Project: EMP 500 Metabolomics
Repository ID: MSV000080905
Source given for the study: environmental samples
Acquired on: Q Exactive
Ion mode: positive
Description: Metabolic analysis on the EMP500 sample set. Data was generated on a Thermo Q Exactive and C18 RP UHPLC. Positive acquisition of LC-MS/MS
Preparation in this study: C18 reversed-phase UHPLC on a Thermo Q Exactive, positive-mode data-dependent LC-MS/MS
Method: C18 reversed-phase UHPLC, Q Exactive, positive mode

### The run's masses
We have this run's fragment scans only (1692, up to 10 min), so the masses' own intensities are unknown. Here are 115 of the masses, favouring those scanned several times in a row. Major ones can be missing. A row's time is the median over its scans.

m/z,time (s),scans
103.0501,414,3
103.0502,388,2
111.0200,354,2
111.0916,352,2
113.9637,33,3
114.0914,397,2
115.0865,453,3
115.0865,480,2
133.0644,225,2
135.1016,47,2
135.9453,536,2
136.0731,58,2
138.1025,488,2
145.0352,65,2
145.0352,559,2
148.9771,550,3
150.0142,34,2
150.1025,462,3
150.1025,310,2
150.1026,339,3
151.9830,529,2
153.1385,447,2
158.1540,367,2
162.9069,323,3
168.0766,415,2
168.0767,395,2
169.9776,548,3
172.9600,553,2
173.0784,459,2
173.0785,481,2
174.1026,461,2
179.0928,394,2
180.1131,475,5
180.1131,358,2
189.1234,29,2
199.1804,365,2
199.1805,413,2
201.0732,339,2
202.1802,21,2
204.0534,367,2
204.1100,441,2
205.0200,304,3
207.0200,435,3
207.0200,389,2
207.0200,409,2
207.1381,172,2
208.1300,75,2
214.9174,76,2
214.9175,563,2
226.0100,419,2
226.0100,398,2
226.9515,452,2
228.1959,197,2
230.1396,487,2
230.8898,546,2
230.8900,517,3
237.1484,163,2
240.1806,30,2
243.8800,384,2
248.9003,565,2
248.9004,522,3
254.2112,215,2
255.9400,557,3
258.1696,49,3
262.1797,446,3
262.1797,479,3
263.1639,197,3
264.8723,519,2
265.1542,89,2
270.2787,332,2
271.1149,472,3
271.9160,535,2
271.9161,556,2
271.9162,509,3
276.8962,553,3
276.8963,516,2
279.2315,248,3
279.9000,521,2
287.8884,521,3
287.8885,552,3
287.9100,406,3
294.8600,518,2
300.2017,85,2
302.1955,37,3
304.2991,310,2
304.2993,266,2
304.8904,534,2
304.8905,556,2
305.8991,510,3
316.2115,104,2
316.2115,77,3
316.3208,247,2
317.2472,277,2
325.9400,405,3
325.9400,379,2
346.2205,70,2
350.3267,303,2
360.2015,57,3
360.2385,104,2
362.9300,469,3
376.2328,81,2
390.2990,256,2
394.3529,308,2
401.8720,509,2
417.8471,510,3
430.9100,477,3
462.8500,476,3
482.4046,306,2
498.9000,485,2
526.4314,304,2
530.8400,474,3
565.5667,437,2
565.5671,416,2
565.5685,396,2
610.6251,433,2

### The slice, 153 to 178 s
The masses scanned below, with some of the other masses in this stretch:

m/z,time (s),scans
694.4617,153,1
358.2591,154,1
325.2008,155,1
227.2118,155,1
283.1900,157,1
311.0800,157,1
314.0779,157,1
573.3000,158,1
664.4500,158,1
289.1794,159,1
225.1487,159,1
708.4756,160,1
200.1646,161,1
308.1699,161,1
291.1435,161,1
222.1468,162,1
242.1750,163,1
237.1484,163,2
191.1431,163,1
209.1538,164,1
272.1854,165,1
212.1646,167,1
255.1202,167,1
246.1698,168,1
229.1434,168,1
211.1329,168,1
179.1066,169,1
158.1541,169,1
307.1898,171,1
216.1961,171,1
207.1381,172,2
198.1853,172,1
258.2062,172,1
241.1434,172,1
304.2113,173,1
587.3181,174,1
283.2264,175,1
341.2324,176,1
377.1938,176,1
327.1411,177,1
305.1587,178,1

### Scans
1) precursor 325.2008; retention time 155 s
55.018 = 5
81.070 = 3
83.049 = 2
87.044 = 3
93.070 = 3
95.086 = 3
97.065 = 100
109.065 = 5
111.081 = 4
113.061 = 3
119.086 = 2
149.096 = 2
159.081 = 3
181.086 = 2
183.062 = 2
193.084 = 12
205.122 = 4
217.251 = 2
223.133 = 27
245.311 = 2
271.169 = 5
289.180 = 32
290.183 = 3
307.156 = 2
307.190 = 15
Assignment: Assigned product ions: 307.190 C18H27O4+, 289.180 C18H25O3+, 223.133 C13H19O3+, 97.065 C6H9O+. Ion formula C18H29O5+; adduct and structure open.

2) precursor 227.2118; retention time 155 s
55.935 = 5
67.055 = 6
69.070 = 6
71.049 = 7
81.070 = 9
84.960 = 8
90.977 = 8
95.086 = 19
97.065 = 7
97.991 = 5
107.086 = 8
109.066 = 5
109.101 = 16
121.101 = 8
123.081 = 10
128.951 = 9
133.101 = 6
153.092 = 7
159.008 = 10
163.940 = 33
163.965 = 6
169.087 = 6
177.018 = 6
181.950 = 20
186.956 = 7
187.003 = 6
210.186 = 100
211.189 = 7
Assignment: Ion formula C13H27N2O+; adduct and structure open.

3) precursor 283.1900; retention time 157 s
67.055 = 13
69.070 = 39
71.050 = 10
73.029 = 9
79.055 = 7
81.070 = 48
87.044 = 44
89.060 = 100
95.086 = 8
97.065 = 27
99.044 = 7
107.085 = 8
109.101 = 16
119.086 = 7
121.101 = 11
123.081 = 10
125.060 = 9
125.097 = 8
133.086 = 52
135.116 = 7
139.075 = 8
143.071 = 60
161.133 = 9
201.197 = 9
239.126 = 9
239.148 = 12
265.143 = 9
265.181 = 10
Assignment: Peaks explained: 143.071 C7H11O3+, 87.044 C4H7O2+, 81.070 C6H9+, 69.070 C5H9+. C16H27O4+; most likely C16H26O4 as [M+H]+. No structure assigned.

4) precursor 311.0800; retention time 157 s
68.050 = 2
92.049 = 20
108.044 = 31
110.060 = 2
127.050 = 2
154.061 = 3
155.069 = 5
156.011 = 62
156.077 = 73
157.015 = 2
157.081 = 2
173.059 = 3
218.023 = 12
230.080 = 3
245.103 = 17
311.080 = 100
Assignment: Level 2: Sulfadimethoxine | C12H14N4O4S | [M+H]+ | n1c(OC)cc(NS(=O)(=O)c2ccc(N)cc2)nc1OC Ambiguous: Sulfadoxine (COc1ncnc(NS(=O)(=O)c2ccc(N)cc2)c1OC) fits too. Class: Benzenoids / Benzene and substituted derivatives.

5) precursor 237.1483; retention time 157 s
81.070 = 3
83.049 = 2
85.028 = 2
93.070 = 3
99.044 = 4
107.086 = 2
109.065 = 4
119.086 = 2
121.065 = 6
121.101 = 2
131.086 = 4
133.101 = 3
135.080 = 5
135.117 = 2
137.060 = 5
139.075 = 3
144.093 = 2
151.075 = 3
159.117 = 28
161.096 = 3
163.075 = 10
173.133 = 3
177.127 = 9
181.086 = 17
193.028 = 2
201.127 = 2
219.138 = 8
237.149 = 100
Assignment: Ion formula C14H21O3+; adduct and structure open.

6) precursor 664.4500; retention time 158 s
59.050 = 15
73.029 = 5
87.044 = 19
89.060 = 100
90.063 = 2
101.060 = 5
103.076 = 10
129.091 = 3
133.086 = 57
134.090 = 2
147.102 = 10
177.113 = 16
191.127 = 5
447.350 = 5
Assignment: C30H66NO14+; most likely C30H62O14 as [M+NH4]+. No structure assigned. Class: Organooxygen compounds.

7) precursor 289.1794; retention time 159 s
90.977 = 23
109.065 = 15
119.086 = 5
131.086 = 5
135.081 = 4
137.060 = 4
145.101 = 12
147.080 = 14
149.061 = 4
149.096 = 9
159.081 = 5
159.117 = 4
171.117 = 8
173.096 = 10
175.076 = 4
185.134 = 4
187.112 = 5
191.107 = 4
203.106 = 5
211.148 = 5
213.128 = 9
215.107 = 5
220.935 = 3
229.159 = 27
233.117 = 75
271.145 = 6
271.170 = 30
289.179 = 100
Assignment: Ion formula C18H25O3+; adduct and structure open.

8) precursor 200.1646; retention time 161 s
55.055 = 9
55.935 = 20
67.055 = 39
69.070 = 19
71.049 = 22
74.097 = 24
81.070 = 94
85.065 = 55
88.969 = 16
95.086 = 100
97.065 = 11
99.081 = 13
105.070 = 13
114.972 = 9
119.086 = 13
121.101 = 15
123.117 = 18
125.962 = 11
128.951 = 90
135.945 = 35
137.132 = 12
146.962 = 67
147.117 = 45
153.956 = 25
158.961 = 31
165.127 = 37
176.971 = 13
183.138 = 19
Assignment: Ion formula C11H22NO2+; adduct and structure open.
Structure candidates for C11H21NO2 [M+H]+, most likely first: 13% 10-oxoundecanamide, CC(=O)CCCCCCCCC(N)=O | 8% 11-oxoundecanamide, NC(=O)CCCCCCCCCC=O | 79% none of these

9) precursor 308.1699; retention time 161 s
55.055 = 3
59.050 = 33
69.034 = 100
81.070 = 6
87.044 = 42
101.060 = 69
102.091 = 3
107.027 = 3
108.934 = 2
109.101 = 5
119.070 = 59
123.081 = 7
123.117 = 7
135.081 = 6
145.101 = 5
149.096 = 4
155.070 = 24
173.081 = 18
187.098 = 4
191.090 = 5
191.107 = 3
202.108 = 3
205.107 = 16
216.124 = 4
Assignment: Fragments: 101.060 C5H9O2+, 69.034 C4H5O+. C13H26NO7+; most likely C13H22O7 as [M+NH4]+. No structure assigned. Class: Carboxylic acids and derivatives.
Structure candidates for C13H22O7 [M+NH4]+, most likely first: 46% COC(=O)CC(C)OC(=O)CC(C)OC(=O)CC(C)O | 54% none of these

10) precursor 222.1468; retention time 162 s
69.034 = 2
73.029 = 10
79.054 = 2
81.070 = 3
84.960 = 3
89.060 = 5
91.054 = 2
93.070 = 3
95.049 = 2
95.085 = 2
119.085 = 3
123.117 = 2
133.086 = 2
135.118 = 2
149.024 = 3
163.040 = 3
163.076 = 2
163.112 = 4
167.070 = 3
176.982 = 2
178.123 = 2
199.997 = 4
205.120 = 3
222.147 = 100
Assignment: Ion formula C11H21NNaO2+; adduct and structure open. This ion alone may not settle the call.

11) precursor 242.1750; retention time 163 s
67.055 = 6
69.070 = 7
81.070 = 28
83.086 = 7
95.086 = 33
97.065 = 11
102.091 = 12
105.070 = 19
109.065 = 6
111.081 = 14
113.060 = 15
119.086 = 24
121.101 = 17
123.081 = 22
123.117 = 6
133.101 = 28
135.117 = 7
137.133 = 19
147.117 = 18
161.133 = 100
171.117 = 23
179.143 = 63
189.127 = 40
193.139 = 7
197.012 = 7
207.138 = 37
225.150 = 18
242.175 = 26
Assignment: Assigned product ions: 179.143 C12H19O+, 161.133 C12H17+. Ion formula C13H24NO3+; adduct and structure open.

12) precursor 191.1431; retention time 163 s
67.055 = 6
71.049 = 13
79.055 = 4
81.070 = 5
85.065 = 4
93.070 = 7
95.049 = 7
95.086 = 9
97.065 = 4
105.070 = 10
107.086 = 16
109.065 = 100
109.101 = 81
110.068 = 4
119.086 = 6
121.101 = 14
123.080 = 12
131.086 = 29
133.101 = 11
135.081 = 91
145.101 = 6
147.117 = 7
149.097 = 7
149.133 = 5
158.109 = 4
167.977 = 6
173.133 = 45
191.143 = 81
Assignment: Assigned product ions: 173.133 C13H17+, 135.081 C9H11O+, 131.086 C10H11+, 109.101 C8H13+, 109.065 C7H9O+, 107.086 C8H11+. Ion formula C13H19O+; adduct and structure open.

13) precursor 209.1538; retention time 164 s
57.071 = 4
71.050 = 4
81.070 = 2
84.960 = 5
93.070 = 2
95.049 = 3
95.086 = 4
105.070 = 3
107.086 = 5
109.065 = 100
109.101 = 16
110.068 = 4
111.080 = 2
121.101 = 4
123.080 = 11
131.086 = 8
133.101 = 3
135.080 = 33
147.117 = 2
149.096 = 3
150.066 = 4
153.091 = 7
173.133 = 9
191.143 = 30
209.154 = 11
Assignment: Assigned ions: 191.143 C13H19O+, 135.080 C9H11O+, 109.065 C7H9O+. C13H21O2+; most likely C13H20O2 as [M+H]+. No structure assigned.

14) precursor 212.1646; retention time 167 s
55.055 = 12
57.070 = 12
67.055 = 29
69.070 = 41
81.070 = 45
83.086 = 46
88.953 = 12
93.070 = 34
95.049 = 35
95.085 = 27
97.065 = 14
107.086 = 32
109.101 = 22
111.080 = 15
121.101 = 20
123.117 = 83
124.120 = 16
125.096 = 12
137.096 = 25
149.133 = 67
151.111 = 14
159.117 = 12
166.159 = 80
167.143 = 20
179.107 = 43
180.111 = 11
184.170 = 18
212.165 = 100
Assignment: Ion formula C12H22NO2+; adduct and structure open.

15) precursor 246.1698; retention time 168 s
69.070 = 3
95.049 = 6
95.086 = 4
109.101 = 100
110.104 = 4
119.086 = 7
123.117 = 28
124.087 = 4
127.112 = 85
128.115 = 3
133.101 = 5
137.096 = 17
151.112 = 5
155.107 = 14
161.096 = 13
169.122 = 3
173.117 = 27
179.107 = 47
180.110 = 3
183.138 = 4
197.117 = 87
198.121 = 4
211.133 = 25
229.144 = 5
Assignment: Fragments: 197.117 C11H17O3+, 127.112 C8H15O+, 109.101 C8H13+. Ion formula C12H24NO4+; adduct and structure open. Class: Keto acids and derivatives.

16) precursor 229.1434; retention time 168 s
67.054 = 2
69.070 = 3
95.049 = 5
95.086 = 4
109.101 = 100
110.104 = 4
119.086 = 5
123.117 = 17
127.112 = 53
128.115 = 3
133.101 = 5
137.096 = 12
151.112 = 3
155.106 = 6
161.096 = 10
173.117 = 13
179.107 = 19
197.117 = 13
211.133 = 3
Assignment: C12H21O4+; most likely C12H20O4 as [M+H]+. No structure assigned. Class: Keto acids and derivatives.

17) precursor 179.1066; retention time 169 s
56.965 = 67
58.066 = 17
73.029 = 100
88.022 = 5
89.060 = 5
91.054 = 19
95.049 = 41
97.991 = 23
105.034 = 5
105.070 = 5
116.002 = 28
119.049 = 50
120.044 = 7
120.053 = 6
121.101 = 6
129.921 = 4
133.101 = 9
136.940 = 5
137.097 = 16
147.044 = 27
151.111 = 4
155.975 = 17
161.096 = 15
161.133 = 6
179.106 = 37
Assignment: Ion formula C11H15O2+; adduct and structure open.

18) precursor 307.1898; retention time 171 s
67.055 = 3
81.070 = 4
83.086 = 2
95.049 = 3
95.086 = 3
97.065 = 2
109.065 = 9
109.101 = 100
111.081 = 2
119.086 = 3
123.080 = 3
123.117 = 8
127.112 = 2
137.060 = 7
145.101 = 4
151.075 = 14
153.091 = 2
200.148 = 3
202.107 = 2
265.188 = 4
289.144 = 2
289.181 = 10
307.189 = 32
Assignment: Peaks explained: 289.181 C18H25O3+, 151.075 C9H11O2+, 109.101 C8H13+. Ion formula C18H27O4+; adduct and structure open.

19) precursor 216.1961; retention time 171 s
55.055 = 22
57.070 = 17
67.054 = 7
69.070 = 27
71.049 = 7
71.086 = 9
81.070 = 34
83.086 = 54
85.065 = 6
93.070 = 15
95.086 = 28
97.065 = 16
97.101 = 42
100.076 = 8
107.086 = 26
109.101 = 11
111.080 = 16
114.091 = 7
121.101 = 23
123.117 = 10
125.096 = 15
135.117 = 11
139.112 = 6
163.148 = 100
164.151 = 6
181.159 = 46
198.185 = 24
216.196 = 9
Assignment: Ion formula C12H26NO2+; adduct and structure open. Class: Fatty Acyls.

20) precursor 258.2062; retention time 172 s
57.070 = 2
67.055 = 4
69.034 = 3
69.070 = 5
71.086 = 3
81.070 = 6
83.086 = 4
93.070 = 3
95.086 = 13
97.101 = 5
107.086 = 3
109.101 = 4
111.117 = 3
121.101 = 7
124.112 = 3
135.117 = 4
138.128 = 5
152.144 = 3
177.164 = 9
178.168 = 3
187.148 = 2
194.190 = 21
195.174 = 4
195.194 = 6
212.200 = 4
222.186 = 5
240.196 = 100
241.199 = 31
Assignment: C14H28NO3+; most likely C14H27NO3 as [M+H]+. No structure assigned. Class: Fatty Acyls.
Structure candidates for C14H27NO3 [M+H]+, most likely first: 16% 14-amino-14-oxotetradecanoic acid, NC(=O)CCCCCCCCCCCCC(=O)O (in silico) | 84% none of these

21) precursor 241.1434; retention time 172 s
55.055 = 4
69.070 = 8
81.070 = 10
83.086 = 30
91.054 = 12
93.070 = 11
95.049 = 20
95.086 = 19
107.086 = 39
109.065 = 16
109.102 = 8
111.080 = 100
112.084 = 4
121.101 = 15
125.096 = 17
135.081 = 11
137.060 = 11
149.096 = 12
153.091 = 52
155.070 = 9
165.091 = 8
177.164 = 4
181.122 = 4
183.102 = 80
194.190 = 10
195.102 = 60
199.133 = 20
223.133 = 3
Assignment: Ion formula C13H21O4+; adduct and structure open.

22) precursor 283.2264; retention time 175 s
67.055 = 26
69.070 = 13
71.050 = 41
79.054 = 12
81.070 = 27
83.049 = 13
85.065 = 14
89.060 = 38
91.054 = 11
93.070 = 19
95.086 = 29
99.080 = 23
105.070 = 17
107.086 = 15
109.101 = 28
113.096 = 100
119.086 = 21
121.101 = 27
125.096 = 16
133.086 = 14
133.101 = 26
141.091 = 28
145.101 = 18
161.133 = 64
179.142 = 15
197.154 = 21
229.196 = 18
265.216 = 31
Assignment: Tentative composition C17H31O3+.

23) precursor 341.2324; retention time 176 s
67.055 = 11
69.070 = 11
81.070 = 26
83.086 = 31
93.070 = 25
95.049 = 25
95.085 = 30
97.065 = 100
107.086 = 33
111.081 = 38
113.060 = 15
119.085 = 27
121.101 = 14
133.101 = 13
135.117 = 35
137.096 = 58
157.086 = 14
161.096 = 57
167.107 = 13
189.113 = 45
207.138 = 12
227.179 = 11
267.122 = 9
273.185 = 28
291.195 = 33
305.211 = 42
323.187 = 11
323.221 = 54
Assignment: Ion formula C19H33O5+; adduct and structure open.

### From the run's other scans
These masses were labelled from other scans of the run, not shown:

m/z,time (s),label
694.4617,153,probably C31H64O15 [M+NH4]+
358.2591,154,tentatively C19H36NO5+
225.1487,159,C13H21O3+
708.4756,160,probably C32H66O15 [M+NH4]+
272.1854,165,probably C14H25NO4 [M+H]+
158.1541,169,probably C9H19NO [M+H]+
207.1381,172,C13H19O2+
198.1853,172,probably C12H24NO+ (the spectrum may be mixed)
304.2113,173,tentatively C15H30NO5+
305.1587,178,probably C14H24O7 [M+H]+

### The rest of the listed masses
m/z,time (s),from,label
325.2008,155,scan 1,C18H29O5+
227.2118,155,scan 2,C13H27N2O+
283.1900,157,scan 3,probably C16H26O4 [M+H]+
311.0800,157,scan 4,"putatively Sulfadimethoxine or an isomer, C12H14N4O4S [M+H]+, often an added standard"
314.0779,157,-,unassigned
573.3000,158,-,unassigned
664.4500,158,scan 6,probably C30H62O14 [M+NH4]+
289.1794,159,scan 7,C18H25O3+
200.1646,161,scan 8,C11H22NO2+
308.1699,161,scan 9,probably C13H22O7 [M+NH4]+
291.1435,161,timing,probably [M+H]+ of the molecule that gives 308.1699 (C13H22O7)
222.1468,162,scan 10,probably C11H21NNaO2+
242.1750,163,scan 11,C13H24NO3+
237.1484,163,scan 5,C14H21O3+
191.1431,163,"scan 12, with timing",probably [M+H-H2O]+ of the molecule that gives 209.1538 (C13H20O2)
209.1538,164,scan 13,probably C13H20O2 [M+H]+
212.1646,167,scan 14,C12H22NO2+
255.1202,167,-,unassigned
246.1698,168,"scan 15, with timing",probably [M+NH4]+ of the molecule that gives 229.1434 (C12H20O4)
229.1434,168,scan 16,probably C12H20O4 [M+H]+
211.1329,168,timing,probably [M+H-H2O]+ of the molecule that gives 229.1434 (C12H20O4)
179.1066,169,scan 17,C11H15O2+
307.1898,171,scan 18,C18H27O4+
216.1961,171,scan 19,C12H26NO2+
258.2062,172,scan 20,probably C14H27NO3 [M+H]+
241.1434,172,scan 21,C13H21O4+
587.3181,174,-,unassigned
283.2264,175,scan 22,tentatively C17H31O3+
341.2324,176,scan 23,C19H33O5+
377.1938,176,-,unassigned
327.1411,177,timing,probably [M+Na]+ of the molecule that gives 305.1587 (C14H24O7)

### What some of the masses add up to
- At 161 s, 2 masses probably come from one molecule, C13H22O7: 308.1699 [M+NH4]+ and 291.1435 [M+H]+.
- At 164 s, 2 masses probably come from one molecule, C13H20O2: 209.1538 [M+H]+ and 191.1431 [M+H-H2O]+.
- At 168 s, 3 masses probably come from one molecule, C12H20O4: 229.1434 [M+H]+, 246.1698 [M+NH4]+ and 211.1329 [M+H-H2O]+.
- At 178 s, 2 masses probably come from one molecule, C14H24O7: 305.1587 [M+H]+ and 327.1411 [M+Na]+.